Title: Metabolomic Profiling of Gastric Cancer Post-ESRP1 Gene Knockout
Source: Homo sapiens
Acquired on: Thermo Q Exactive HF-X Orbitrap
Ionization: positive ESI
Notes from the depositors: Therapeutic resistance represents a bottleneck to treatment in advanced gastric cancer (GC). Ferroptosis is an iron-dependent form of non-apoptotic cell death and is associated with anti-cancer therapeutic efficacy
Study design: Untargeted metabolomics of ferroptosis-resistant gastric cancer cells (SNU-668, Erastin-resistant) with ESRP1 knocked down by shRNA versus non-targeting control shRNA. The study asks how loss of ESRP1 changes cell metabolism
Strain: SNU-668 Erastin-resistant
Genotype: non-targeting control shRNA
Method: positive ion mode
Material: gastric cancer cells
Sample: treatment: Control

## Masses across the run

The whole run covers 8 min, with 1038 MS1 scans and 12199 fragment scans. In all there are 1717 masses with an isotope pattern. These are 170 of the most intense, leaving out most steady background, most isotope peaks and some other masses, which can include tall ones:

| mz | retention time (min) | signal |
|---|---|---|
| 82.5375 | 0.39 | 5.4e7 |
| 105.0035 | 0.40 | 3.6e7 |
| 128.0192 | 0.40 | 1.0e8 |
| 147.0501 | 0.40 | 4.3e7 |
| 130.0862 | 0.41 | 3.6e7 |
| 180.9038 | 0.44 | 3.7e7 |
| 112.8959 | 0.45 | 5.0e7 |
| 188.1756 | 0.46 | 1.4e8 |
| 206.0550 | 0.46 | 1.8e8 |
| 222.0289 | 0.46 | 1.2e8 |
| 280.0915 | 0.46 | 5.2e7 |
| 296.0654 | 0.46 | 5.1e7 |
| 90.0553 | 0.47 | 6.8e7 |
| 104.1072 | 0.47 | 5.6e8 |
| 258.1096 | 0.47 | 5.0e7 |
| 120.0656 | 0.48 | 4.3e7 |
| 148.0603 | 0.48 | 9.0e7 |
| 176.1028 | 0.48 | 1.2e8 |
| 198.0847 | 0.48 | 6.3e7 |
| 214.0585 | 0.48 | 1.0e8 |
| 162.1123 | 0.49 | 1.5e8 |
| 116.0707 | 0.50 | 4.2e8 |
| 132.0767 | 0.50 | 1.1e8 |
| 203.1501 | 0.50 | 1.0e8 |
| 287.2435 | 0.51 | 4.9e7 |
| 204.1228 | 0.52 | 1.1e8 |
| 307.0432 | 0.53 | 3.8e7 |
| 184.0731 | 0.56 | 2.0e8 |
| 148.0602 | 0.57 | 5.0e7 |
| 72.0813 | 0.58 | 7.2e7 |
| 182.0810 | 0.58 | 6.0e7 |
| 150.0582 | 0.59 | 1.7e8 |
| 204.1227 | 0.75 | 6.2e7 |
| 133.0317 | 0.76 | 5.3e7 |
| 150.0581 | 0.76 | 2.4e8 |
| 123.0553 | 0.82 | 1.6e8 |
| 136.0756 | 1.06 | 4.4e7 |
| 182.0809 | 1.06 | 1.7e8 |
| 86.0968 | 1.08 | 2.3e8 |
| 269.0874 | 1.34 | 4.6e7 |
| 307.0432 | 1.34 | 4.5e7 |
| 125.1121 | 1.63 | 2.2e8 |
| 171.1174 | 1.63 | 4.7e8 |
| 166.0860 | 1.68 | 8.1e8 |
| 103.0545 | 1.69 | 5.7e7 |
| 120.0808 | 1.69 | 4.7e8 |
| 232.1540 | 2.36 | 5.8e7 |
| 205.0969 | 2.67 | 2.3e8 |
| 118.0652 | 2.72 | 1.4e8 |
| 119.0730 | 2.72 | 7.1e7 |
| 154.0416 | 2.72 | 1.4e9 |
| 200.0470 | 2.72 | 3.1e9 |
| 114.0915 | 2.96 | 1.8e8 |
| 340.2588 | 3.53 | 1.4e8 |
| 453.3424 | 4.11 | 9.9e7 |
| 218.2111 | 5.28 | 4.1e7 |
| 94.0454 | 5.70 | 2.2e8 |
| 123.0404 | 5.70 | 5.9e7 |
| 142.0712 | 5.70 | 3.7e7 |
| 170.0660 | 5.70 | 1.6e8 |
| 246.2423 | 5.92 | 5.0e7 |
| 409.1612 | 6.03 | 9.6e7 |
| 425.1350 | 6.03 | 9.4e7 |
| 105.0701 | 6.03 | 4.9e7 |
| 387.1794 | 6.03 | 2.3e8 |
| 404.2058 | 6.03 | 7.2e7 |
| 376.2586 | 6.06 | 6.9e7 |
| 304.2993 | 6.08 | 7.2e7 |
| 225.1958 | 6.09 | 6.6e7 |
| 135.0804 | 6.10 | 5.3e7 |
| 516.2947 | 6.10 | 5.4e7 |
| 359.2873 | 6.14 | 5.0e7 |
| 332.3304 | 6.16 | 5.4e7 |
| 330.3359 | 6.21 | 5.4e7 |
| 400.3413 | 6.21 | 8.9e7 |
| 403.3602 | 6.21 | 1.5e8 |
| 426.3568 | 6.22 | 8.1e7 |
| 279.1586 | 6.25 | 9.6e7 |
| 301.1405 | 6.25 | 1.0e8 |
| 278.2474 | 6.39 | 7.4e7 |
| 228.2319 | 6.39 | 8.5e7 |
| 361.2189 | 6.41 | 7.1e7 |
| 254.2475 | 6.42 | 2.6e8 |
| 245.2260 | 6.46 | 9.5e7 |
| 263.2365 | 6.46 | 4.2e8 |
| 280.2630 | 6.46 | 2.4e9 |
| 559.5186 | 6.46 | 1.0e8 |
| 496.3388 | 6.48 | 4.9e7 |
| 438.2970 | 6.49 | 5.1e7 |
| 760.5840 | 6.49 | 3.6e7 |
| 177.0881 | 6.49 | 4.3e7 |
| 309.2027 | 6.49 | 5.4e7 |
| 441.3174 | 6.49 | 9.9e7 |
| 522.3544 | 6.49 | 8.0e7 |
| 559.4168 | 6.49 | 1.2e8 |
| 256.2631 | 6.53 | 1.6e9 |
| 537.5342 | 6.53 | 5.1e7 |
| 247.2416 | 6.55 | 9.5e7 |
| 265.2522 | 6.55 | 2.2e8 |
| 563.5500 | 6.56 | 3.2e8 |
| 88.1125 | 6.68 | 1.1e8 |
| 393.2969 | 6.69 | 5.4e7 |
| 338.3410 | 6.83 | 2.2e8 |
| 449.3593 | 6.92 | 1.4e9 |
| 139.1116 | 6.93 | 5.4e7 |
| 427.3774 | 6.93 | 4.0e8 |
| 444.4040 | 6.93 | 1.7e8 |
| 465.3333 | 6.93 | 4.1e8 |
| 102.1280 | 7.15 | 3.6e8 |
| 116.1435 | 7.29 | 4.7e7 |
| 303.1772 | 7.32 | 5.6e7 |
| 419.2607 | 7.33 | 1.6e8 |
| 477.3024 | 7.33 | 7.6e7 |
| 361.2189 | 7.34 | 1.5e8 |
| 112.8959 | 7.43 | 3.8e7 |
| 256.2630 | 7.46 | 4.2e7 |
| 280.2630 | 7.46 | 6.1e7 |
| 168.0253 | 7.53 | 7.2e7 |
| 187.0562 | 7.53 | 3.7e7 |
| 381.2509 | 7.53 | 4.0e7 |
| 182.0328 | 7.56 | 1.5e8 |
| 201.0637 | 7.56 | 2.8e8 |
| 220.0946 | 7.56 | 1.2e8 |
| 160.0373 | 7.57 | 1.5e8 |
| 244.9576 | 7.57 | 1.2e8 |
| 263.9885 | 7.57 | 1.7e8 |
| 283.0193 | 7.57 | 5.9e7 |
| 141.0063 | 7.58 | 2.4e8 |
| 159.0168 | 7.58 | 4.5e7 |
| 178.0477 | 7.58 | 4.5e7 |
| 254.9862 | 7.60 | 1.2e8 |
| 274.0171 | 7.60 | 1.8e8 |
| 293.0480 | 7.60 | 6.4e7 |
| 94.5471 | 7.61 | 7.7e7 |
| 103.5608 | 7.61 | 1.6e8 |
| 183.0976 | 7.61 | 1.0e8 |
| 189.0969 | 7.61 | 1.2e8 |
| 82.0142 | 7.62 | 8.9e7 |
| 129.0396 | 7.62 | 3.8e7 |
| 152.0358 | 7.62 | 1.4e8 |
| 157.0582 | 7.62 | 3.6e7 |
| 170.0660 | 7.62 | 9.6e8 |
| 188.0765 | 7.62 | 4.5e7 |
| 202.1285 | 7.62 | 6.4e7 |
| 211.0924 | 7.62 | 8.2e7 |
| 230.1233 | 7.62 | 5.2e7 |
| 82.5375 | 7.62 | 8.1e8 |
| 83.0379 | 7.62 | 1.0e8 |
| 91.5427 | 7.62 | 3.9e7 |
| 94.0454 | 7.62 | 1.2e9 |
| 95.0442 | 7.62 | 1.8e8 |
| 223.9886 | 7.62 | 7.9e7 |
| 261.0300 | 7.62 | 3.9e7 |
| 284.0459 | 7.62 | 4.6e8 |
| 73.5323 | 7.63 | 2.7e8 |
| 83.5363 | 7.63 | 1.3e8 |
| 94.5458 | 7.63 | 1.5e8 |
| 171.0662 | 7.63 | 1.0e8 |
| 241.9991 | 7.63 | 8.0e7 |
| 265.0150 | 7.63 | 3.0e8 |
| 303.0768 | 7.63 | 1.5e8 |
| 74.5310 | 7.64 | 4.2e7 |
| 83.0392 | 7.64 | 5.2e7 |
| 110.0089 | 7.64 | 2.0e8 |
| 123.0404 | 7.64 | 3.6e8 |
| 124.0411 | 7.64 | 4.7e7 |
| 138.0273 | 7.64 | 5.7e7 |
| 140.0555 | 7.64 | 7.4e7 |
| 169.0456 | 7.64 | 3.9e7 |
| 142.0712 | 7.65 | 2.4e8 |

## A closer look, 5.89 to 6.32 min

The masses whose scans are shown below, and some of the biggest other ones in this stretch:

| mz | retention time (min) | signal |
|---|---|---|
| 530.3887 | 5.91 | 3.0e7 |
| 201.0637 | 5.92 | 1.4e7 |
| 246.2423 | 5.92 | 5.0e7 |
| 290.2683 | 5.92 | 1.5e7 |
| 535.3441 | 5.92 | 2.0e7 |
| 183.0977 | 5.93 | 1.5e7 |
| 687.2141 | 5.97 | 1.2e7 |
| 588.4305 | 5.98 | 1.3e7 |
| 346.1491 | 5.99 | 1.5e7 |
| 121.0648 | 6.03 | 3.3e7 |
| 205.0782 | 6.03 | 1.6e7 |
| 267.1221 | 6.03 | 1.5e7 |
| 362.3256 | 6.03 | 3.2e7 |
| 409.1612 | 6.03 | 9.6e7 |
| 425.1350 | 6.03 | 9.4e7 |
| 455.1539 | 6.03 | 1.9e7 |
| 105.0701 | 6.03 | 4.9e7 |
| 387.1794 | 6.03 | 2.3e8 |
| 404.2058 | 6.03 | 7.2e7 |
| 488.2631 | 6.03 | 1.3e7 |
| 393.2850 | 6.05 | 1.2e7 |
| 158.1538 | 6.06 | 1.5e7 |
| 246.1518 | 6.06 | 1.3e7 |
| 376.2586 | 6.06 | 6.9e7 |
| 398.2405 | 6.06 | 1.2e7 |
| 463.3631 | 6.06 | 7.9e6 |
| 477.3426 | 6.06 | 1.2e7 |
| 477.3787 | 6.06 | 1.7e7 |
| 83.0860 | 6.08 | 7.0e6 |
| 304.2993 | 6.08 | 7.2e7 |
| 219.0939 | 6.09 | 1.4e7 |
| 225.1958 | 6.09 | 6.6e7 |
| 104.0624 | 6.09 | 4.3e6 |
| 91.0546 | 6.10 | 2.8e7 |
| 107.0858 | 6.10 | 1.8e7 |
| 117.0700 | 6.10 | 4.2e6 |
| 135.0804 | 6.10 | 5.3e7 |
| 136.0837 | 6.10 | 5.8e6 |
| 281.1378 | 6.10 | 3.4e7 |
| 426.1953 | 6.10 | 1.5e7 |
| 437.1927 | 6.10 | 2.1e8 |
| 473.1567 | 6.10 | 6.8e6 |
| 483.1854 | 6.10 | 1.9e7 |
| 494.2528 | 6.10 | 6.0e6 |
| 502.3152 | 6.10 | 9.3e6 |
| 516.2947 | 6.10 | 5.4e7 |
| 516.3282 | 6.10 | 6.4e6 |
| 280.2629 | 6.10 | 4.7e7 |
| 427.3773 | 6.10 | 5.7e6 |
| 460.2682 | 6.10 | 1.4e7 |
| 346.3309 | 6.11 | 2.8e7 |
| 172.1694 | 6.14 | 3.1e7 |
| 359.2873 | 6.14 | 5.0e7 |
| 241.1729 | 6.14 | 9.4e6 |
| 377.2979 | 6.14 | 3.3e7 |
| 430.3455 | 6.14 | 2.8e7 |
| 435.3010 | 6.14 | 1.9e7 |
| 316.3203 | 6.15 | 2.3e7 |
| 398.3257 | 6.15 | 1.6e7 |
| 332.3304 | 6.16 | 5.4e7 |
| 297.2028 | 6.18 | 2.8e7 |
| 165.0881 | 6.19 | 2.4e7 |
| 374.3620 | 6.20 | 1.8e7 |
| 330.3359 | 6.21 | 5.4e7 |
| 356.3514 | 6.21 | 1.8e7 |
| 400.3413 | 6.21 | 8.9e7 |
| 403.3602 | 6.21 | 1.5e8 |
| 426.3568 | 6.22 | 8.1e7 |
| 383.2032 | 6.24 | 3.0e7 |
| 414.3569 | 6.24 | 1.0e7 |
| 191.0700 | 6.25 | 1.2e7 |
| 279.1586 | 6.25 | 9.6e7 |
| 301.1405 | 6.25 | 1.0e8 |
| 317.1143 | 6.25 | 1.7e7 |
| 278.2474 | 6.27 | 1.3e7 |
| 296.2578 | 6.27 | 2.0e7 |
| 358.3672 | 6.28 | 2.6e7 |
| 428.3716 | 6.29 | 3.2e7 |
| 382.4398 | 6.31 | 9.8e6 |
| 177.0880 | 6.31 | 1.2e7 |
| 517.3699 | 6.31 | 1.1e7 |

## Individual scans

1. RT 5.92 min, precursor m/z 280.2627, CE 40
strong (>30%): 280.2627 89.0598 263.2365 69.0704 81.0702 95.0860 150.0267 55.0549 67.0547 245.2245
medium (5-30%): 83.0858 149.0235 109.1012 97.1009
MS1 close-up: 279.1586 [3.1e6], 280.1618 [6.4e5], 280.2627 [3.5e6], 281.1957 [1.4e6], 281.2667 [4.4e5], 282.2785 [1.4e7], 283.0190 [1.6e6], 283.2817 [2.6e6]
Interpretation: Composition C18H34NO+; not identified further.
Peaks:
- m/z 280.2627 C18H34NO+ (precursor)
- m/z 263.2365 C18H31O+
- m/z 109.1012 C8H13+
- m/z 97.1009 C7H13+
- m/z 95.0860 C7H11+
- m/z 83.0858 C6H11+
- m/z 81.0702 C6H9+
- m/z 69.0704 C5H9+
- m/z 67.0547 C5H7+
- m/z 55.0549 C4H7+

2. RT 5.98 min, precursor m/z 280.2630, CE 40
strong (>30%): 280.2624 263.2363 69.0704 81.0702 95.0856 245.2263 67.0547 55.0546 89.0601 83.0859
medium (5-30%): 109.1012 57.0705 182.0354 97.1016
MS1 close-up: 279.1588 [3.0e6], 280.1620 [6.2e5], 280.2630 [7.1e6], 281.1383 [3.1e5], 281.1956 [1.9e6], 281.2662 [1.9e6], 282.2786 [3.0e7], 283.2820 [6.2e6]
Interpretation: Tentatively the lipid FA 18:2 amide (C18H33NO, [M+H]+).
Peaks:
- m/z 280.2624 C18H34NO+ (precursor)
- m/z 263.2363 C18H31O+
- m/z 245.2263 C18H29+
- m/z 109.1012 C8H13+
- m/z 97.1016 C7H13+
- m/z 95.0856 C7H11+
- m/z 83.0859 C6H11+
- m/z 81.0702 C6H9+
- m/z 69.0704 C5H9+
- m/z 67.0547 C5H7+
- m/z 57.0705 C4H9+
- m/z 55.0546 C4H7+

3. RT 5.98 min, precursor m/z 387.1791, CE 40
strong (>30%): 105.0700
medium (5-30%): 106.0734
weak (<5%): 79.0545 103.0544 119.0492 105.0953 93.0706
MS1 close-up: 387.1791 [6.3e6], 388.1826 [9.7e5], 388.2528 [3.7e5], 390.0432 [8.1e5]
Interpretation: Tentatively Cc1ccc(C2OC3COC(c4ccc(C)cc4)OC3C(C(O)CO)O2)cc1 (C22H26O6, [M+H]+).
Candidates for C22H26O6 [M+H]+, with the chance of each:
- Cc1ccc(C2OC3COC(c4ccc(C)cc4)OC3C(C(O)CO)O2)cc1, p=59%
- something else, p=41%
Peaks:
- m/z 105.0700 C8H9+

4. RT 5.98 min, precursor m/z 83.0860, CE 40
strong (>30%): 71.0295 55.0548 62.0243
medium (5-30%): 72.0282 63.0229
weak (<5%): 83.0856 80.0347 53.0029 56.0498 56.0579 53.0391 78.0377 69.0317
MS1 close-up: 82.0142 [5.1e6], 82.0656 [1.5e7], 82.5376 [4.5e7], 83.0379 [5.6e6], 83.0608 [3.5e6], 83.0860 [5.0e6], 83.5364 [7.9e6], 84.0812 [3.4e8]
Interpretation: Neutral losses: C2H4 to 55.0548. Fragments with one fitting formula: 55.0548 C4H7+. No formula scored well. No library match. The spectrum may be mixed.

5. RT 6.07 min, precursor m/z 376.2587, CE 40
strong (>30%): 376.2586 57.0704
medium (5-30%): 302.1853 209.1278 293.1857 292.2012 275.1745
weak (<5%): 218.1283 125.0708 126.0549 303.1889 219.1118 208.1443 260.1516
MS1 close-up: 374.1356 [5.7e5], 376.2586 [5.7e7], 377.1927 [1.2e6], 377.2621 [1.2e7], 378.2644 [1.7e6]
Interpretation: [M+H]+ of C21H33N3O3, probably CC(C)(C)C(=O)Nc1cc(NC(=O)C(C)(C)C)cc(NC(=O)C(C)(C)C)c1. Class: Benzene and substituted derivatives.
Candidates for C21H33N3O3 [M+H]+, with the chance of each:
- CC(C)(C)C(=O)Nc1cc(NC(=O)C(C)(C)C)cc(NC(=O)C(C)(C)C)c1, p=75%
- something else, p=25%
Peaks:
- m/z 376.2586 C21H34N3O3+ (precursor)
- m/z 293.1857 C16H25N2O3+
- m/z 292.2012 C16H26N3O2+ (*Nc1cc(NC(=O)C(C)(C)C)cc(NC(=O)C(C)(C)C)c1)
- m/z 218.1283 C12H16N3O+
- m/z 209.1278 C11H17N2O2+
- m/z 208.1443 C11H18N3O+
- m/z 126.0549 C6H8NO2+
- m/z 125.0708 C6H9N2O+
- m/z 57.0704 C4H9+ (*C(C)(C)C)

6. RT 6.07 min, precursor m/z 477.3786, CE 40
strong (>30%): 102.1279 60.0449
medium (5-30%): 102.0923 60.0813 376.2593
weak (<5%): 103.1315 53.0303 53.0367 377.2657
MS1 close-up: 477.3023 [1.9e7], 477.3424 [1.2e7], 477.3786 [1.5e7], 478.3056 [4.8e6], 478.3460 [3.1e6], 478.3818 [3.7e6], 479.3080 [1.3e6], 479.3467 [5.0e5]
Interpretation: Candidate ion formulas, none certain: C27H49N4O3+, score 0.59. The first would be C27H48N4O3 as [M+H]+. Assuming C27H49N4O3+: assigned ions: 376.2593 C21H34N3O3+, 102.1279 C6H16N+, 102.0923 C5H12NO+, 60.0813 C3H10N+, 60.0449 C2H6NO+. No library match. The spectrum may be mixed.

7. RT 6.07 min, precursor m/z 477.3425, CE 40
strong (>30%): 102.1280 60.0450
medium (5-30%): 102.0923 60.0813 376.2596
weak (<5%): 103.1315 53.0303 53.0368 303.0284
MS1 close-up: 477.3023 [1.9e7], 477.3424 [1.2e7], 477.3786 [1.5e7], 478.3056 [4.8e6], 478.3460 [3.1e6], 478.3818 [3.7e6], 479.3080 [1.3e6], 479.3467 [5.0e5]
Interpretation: Candidate ion formulas, none certain: C26H45N4O4+, score 0.69. The first would be C26H44N4O4 as [M+H]+. Assuming C26H45N4O4+: peaks explained: 376.2596 C21H34N3O3+, 102.1280 C6H16N+, 102.0923 C5H12NO+, 60.0813 C3H10N+, 60.0450 C2H6NO+. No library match. The spectrum may be mixed.

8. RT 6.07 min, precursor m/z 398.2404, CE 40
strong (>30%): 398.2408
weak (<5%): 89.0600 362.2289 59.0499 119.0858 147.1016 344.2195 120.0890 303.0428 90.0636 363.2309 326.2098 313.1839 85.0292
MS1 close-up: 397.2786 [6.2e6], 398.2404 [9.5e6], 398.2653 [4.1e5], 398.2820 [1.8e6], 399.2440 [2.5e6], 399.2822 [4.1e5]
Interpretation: Elutes with scan 5, and together they fit one molecule, C21H33N3O3, as [M+H]+ there and [M+Na]+ here. Tentatively CC(C)(C)C(=O)Nc1cc(NC(=O)C(C)(C)C)cc(NC(=O)C(C)(C)C)c1 (C21H33N3O3, [M+Na]+). This ion alone may not settle the call.
Peaks:
- m/z 398.2408 C21H33N3NaO3+ (precursor)
- m/z 344.2195 C19H31NNaO3+
- m/z 326.2098 C19H29NNaO2+
- m/z 147.1016 C7H15O3+
- m/z 119.0858 C9H11+
- m/z 85.0292 C4H5O2+
- m/z 59.0499 C3H7O+

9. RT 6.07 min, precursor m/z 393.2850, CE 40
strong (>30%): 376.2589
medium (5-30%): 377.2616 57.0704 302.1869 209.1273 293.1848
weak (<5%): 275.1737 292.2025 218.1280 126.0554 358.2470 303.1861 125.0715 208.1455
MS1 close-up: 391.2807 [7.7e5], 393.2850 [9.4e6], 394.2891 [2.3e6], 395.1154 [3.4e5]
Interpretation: Elutes with scan 5, and the two masses fit one molecule, C21H33N3O3, as [M+H]+ there and [M+NH4]+ here. Tentatively CC(C)(C)C(=O)Nc1cc(NC(=O)C(C)(C)C)cc(NC(=O)C(C)(C)C)c1 (C21H33N3O3, [M+NH4]+).
Candidates for C21H33N3O3 [M+NH4]+, with the chance of each:
- CC(C)(C)C(=O)Nc1cc(NC(=O)C(C)(C)C)cc(NC(=O)C(C)(C)C)c1, p=66%
- N-[3,5-bis(2-methylbutanoylamino)phenyl]-2-methylbutanamide, CCC(C)C(=O)Nc1cc(NC(=O)C(C)CC)cc(NC(=O)C(C)CC)c1, p=5%
- something else, p=29%
Peaks:
- m/z 376.2589 C21H34N3O3+
- m/z 57.0704 C4H9+

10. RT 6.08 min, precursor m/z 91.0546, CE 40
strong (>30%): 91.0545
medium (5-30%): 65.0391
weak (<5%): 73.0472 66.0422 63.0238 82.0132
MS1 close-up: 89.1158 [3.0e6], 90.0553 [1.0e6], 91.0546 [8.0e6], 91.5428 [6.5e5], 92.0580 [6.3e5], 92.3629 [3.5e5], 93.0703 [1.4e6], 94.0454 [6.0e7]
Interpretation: Ion formula probably C7H7+.
Peaks:
- m/z 91.0545 C7H7+ (precursor)
- m/z 65.0391 C5H5+

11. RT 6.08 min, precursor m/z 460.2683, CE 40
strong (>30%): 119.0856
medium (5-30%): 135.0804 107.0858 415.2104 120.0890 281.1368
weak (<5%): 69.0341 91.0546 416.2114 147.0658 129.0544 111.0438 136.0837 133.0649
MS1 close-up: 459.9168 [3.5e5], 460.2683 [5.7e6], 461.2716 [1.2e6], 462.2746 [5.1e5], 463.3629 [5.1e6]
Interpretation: Candidate ion formulas, none certain: C26H38NO6+, score 0.80. Assuming C26H38NO6+: peaks explained: 415.2104 C24H31O6+, 135.0804 C9H11O+, 119.0856 C9H11+, 107.0858 C8H11+, 69.0341 C4H5O+. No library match.

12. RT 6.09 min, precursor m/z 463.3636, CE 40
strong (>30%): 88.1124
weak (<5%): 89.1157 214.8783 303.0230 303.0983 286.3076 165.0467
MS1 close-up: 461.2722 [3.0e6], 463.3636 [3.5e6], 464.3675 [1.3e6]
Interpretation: Fragments with one fitting formula: 88.1124 C5H14N+. Candidate ion formulas, none certain: C26H47N4O3+, score 0.48. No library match.

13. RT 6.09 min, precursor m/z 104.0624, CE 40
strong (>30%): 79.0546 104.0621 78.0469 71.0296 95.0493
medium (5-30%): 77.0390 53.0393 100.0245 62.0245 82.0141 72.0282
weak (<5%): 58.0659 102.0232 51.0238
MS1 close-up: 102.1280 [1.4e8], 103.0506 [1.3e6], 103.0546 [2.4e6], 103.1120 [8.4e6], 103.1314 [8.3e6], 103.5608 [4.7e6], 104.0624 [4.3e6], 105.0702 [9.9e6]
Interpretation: Fragments with one fitting formula: 77.0390 C6H5+. No formula scored well. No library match. The spectrum may be mixed.

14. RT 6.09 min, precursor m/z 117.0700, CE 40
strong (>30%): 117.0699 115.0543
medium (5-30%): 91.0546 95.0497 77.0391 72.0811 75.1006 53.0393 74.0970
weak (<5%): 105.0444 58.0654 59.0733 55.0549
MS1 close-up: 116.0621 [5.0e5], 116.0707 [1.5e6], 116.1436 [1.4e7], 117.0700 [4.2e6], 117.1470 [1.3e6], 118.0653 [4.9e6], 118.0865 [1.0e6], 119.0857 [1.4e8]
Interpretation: Composition C9H9+; not identified further. A better scan would help confirm this.

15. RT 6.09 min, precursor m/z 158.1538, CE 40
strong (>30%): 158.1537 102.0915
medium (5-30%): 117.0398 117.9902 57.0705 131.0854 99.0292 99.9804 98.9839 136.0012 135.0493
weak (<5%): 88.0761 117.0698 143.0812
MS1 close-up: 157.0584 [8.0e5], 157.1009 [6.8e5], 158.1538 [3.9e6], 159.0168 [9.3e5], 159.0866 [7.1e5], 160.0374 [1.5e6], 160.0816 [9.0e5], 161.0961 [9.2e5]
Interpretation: Ion formula probably C9H20NO+.

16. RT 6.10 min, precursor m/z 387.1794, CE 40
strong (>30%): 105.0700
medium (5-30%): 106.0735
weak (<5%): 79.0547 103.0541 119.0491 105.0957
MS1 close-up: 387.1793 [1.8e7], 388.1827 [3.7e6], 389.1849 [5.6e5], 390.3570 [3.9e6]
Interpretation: Tentatively Cc1ccc(C2OC3COC(c4ccc(C)cc4)OC3C(C(O)CO)O2)cc1 (C22H26O6, [M+H]+).
Candidates for C22H26O6 [M+H]+, with the chance of each:
- Cc1ccc(C2OC3COC(c4ccc(C)cc4)OC3C(C(O)CO)O2)cc1, p=59%
- something else, p=41%
Peaks:
- m/z 105.0700 C8H9+

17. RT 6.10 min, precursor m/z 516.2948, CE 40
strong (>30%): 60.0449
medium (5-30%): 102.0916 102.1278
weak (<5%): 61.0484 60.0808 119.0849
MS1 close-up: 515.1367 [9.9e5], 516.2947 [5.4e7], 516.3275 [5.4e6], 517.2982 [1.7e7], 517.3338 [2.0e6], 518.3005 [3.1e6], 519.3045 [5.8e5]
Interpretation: Candidate ion formulas, none certain: C29H42NO7+, score 0.86. Assuming C29H42NO7+: assigned ions: 102.1278 C6H16N+, 102.0916 C5H12NO+, 60.0449 C2H6NO+. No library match.

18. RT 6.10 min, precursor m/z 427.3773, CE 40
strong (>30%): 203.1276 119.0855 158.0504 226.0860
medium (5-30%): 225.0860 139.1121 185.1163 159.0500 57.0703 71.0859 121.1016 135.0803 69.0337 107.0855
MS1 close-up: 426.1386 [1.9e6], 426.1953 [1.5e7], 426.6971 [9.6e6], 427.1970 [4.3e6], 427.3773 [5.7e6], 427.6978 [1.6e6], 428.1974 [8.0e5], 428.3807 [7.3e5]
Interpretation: C26H51O4+; most likely C26H50O4 as [M+H]+. No structure assigned.
Candidates for C26H50O4 [M+H]+, with the chance of each:
- Dioctyl sebacate, CCCCCCCCOC(=O)CCCCCCCCC(=O)OCCCCCCCC, p=19%
- bis (2ethylhexyl) sebacate, CCCCC(CC)COC(=O)CCCCCCCCC(=O)OCC(CC)CCCC, p=5%
- something else, p=76%
Peaks:
- m/z 203.1276 C10H19O4+
- m/z 139.1121 C9H15O+
- m/z 135.0803 C9H11O+
- m/z 121.1016 C9H13+
- m/z 119.0855 C9H11+
- m/z 107.0855 C8H11+
- m/z 71.0859 C5H11+
- m/z 69.0337 C4H5O+
- m/z 57.0703 C4H9+

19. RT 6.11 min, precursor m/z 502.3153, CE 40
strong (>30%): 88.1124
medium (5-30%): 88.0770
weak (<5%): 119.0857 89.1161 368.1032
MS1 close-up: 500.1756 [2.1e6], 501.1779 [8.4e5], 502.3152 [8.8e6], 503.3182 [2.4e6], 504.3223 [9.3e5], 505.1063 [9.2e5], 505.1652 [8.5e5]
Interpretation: Fragments with one fitting formula: 88.1124 C5H14N+. Candidate ion formulas, none certain: C29H44NO6+, score 0.83. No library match.

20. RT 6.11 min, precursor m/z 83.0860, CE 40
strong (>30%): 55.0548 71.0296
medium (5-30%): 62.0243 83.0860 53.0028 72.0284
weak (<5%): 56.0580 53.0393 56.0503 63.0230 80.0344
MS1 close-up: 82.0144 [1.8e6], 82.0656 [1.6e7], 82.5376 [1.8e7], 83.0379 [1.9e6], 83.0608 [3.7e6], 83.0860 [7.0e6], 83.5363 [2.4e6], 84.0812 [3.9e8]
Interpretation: Neutral losses: C2H4 to 55.0548. Fragments with one fitting formula: 55.0548 C4H7+. No formula scored well. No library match. The spectrum may be mixed.

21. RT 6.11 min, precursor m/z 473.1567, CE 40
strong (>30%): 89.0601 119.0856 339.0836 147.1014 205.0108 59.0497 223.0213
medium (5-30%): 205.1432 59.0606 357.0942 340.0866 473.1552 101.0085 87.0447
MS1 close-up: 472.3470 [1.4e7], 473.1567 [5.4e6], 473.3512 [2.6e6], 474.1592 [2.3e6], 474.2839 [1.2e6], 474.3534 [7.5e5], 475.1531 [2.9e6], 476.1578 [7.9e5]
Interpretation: Fragments with one fitting formula: 147.1014 C7H15O3+, 119.0856 C9H11+, 89.0601 C4H9O2+, 59.0606 C2H7N2+, 59.0497 C3H7O+. No formula scored well. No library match.

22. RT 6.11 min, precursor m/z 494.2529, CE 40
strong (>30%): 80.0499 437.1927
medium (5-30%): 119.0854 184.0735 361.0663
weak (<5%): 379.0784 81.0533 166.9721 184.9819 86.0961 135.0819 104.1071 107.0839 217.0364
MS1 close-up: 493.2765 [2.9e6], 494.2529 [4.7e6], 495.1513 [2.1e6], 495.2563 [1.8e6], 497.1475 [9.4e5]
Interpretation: Fragments with one fitting formula: 119.0854 C9H11+, 80.0499 C5H6N+. No formula scored well. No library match.

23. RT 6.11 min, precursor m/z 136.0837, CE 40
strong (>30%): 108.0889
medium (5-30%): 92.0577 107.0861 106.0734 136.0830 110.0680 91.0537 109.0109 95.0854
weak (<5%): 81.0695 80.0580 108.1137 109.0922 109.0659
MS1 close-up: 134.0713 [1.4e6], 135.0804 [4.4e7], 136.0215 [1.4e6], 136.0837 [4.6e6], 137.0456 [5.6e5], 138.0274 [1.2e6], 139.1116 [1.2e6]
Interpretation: Composition C9H11O+; not identified further. The selected precursor is its M+1 isotope peak.

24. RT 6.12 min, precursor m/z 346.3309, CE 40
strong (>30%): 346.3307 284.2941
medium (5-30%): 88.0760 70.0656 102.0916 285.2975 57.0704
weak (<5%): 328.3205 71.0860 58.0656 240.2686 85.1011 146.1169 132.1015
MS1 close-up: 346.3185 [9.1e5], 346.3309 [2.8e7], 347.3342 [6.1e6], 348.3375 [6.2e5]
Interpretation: Tentatively 2-[2-(2-hydroxyethoxy)ethyl-tetradecylamino]ethanol, CCCCCCCCCCCCCCN(CCO)CCOCCO or a related isomer (C20H43NO3, [M+H]+).
Peaks:
- m/z 346.3307 C20H44NO3+ (precursor)
- m/z 328.3205 C20H42NO2+
- m/z 284.2941 C18H38NO+
- m/z 102.0916 C5H12NO+
- m/z 88.0760 C4H10NO+
- m/z 71.0860 C5H11+
- m/z 70.0656 C4H8N+
- m/z 57.0704 C4H9+

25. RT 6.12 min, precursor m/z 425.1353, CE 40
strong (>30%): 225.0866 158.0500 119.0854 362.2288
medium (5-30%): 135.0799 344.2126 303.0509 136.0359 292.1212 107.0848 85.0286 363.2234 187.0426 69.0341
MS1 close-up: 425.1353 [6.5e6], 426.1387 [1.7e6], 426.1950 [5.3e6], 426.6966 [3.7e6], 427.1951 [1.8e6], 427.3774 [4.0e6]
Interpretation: Comes out with scan 3, and the two masses fit one molecule, C22H26O6, as [M+H]+ there and [M+K]+ here. Going by this scan only: Fragments with one fitting formula: 119.0854 C9H11+, 85.0286 C4H5O2+. No formula scored well. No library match.

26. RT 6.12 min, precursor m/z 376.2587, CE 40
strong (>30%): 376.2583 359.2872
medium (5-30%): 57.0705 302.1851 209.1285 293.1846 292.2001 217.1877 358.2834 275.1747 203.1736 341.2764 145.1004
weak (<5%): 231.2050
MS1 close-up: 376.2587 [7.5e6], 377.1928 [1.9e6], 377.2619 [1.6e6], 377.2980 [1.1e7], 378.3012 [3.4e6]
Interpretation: Composition C21H34N3O3+; not identified further. A better scan would help confirm this.

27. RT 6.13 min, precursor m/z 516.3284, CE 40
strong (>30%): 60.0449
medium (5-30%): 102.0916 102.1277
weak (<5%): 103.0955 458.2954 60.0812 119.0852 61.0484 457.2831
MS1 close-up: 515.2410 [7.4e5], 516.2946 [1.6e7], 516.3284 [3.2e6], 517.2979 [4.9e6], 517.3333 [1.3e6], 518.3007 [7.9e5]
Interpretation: Candidate ion formulas, none certain: C23H51NO9P+, score 0.58; C28H47NNaO6+, score 0.17; C34H46NOS+, score 0.10. The first would be C23H50NO9P as [M+H]+. Assuming C23H51NO9P+: fragment formulas: 102.1277 C6H16N+, 102.0916 C5H12NO+, 60.0449 C2H6NO+. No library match. The spectrum may be mixed.

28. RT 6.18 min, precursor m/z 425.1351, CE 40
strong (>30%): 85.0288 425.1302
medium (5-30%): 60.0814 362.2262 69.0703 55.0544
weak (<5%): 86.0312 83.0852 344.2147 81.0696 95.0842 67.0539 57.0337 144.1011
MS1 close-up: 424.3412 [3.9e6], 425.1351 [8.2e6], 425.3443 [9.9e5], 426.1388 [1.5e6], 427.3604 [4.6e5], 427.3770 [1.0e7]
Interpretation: Comes out with scan 3, and the two masses fit one molecule, C22H26O6, as [M+H]+ there and [M+K]+ here. From this scan alone: Fragments with one fitting formula: 85.0288 C4H5O2+, 69.0703 C5H9+, 60.0814 C3H10N+, 55.0544 C4H7+. No formula scored well. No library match.

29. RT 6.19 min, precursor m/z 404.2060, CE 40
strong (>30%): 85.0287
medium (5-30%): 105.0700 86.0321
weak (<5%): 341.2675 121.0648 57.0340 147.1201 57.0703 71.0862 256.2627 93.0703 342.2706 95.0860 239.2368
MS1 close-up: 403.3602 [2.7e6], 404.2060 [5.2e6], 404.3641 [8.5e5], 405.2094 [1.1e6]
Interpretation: This mass peaks at the same time as that of scan 3, and together they fit one molecule, C22H26O6, as [M+H]+ there and [M+NH4]+ here. So this ion is probably C22H30NO6+.
Peaks:
- m/z 105.0700 C8H9+
- m/z 85.0287 C4H5O2+

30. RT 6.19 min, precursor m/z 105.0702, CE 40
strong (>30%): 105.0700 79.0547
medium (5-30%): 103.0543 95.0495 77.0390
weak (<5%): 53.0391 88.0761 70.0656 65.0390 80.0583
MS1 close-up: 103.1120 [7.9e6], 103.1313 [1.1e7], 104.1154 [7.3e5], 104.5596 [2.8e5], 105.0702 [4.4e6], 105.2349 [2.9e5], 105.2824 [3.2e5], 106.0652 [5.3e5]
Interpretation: This mass peaks at the same time as that of scan 3, which has this ion among its fragments, so it may be a piece broken off in the ion source. Going by this scan only: Neutral losses: C2H4 to 77.0390. Fragments with one fitting formula: 103.0543 C8H7+, 79.0547 C6H7+, 77.0390 C6H5+, 65.0390 C5H5+, 53.0391 C4H5+. No formula scored well. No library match.

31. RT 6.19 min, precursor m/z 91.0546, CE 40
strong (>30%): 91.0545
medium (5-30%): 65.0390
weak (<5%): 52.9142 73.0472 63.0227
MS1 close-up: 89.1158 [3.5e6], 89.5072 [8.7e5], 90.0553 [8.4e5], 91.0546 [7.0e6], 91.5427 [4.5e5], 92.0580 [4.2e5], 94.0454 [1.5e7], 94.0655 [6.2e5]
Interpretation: Ion formula probably C7H7+.
Peaks:
- m/z 91.0545 C7H7+ (precursor)
- m/z 65.0390 C5H5+
- m/z 63.0227 C5H3+

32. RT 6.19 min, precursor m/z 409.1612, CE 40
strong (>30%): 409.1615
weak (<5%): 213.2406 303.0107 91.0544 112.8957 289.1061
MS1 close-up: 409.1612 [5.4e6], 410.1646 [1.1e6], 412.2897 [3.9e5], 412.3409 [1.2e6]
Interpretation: This mass peaks at the same time as that of scan 3, and the two masses fit one molecule, C22H26O6, as [M+H]+ there and [M+Na]+ here. So this ion is probably C22H26NaO6+.

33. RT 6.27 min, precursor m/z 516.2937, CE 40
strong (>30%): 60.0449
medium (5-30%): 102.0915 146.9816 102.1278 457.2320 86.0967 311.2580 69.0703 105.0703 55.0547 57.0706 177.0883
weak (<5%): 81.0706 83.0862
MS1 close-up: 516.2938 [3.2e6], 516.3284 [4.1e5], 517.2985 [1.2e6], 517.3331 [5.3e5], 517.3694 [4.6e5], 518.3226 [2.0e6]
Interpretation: Fragments with one fitting formula: 105.0703 C8H9+, 102.1278 C6H16N+, 102.0915 C5H12NO+, 86.0967 C5H12N+, 69.0703 C5H9+, 60.0449 C2H6NO+, 55.0547 C4H7+. No formula scored well. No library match.

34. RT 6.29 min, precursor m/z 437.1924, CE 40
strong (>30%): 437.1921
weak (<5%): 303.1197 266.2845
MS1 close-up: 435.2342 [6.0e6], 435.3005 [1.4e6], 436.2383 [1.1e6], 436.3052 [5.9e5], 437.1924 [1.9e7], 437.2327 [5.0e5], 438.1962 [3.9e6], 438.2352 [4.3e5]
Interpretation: Ion formula probably C24H30NaO6+. A better scan would help confirm this.
Peaks:
- m/z 437.1921 C24H30NaO6+ (precursor)
- m/z 303.1197 C15H20NaO5+

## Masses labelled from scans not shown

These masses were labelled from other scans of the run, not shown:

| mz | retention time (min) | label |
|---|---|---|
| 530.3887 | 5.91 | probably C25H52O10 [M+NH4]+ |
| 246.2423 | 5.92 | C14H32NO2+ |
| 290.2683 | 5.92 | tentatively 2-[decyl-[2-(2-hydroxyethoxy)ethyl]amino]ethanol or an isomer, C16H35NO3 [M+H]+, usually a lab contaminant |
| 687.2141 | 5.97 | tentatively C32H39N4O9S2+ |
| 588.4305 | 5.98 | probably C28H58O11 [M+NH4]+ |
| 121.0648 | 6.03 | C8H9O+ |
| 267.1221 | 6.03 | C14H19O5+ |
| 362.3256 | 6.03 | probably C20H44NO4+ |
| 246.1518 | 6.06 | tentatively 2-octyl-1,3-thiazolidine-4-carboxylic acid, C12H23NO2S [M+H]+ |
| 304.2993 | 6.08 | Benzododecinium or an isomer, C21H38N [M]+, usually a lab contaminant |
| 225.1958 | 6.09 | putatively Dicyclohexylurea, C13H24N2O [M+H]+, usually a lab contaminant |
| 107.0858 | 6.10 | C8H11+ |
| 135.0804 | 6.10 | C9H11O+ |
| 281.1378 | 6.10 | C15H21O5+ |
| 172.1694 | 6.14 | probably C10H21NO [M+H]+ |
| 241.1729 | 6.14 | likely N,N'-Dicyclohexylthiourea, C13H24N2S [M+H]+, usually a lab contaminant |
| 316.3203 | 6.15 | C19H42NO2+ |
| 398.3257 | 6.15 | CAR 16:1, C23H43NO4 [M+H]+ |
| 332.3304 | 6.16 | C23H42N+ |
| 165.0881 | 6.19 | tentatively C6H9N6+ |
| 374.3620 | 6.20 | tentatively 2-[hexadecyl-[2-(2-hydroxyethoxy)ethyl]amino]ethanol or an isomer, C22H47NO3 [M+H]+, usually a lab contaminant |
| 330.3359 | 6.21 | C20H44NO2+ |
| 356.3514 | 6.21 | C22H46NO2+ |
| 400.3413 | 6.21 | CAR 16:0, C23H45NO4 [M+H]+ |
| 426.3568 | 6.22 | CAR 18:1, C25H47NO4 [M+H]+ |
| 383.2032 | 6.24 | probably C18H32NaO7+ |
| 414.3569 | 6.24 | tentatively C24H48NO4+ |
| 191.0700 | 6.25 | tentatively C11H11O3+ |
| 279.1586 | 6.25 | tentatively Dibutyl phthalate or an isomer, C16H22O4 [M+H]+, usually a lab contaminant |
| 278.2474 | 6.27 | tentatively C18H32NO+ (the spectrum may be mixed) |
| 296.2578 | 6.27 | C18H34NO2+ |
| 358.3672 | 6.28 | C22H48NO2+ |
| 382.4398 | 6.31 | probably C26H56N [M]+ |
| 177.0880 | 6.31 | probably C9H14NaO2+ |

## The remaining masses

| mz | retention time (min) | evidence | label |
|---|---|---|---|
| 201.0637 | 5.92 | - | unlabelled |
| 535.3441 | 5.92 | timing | probably [M+Na]+ of the molecule that gives 530.3887 (C25H52O10) |
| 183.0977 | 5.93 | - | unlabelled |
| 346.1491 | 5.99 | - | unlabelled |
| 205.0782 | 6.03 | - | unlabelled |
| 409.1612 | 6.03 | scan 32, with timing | probably [M+Na]+ of the molecule that gives 387.1794 (C22H26O6) |
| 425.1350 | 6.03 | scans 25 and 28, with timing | probably [M+K]+ of the molecule that gives 387.1794 (C22H26O6) |
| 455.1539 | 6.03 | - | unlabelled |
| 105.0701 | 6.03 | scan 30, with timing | probably an in-source fragment of the molecule that gives 387.1794 (C22H26O6) |
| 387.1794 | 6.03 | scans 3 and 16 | tentatively Cc1ccc(C2OC3COC(c4ccc(C)cc4)OC3C(C(O)CO)O2)cc1, C22H26O6 [M+H]+ |
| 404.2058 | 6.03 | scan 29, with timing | probably [M+NH4]+ of the molecule that gives 387.1794 (C22H26O6) |
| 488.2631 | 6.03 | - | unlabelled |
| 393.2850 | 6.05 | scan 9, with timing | probably [M+NH4]+ of the molecule that gives 376.2586 (C21H33N3O3), usually a lab contaminant |
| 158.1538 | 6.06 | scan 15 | tentatively C9H20NO+ |
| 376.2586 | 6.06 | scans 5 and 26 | likely CC(C)(C)C(=O)Nc1cc(NC(=O)C(C)(C)C)cc(NC(=O)C(C)(C)C)c1, C21H33N3O3 [M+H]+, usually a lab contaminant |
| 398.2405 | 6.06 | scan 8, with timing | probably [M+Na]+ of the molecule that gives 376.2586 (C21H33N3O3), usually a lab contaminant |
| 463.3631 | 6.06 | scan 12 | unlabelled |
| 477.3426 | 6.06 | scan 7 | unlabelled |
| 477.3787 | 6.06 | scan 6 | unlabelled |
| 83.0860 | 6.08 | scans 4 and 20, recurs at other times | unlabelled (perhaps background, or a peak's tail) |
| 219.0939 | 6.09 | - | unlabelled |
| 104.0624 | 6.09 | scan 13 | unlabelled |
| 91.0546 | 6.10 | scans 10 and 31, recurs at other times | tentatively C7H7+ (perhaps background, or a peak's tail) |
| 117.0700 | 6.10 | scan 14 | probably C9H9+ |
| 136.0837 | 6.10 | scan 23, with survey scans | probably an isotope peak of 135.0804 |
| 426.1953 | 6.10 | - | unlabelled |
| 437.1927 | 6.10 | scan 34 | tentatively C24H30NaO6+ |
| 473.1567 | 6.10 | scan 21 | unlabelled |
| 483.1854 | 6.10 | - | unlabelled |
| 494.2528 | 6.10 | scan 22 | unlabelled |
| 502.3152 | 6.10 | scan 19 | unlabelled |
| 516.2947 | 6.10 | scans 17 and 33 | unlabelled |
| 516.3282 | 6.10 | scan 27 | unlabelled |
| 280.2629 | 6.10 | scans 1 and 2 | tentatively FA 18:2 amide, C18H33NO [M+H]+ |
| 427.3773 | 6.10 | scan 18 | probably C26H50O4 [M+H]+ |
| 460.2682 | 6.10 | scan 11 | unlabelled |
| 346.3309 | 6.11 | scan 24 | tentatively 2-[2-(2-hydroxyethoxy)ethyl-tetradecylamino]ethanol or an isomer, C20H43NO3 [M+H]+, usually a lab contaminant |
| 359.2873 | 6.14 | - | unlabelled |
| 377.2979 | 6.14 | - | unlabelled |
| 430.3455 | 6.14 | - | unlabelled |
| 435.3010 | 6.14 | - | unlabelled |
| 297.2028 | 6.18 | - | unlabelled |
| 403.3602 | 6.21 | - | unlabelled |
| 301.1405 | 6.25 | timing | probably [M+Na]+ of the molecule that gives 279.1586 (tentatively Dibutyl phthalate or an isomer), usually a lab contaminant |
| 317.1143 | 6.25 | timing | probably [M+K]+ of the molecule that gives 279.1586 (tentatively Dibutyl phthalate or an isomer), usually a lab contaminant |
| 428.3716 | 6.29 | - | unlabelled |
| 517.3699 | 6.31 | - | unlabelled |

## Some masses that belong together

- At 5.91 min, 2 masses probably come from one molecule, C25H52O10: 530.3887 [M+NH4]+ and 535.3441 [M+Na]+.
- At 6.03 min, 5 masses probably come from one molecule, tentatively Cc1ccc(C2OC3COC(c4ccc(C)cc4)OC3C(C(O)CO)O2)cc1 (C22H26O6): 387.1794 [M+H]+, 409.1612 [M+Na]+, 404.2058 [M+NH4]+, 425.1350 [M+K]+ and 105.0701 fragment.
- At 6.06 min, 3 masses probably come from one molecule, likely CC(C)(C)C(=O)Nc1cc(NC(=O)C(C)(C)C)cc(NC(=O)C(C)(C)C)c1 (C21H33N3O3), usually a lab contaminant: 376.2586 [M+H]+, 398.2405 [M+Na]+ and 393.2850 [M+NH4]+.
- At 6.25 min, 3 masses probably come from one molecule, tentatively Dibutyl phthalate or an isomer (C16H22O4), usually a lab contaminant: 279.1586 [M+H]+, 301.1405 [M+Na]+ and 317.1143 [M+K]+.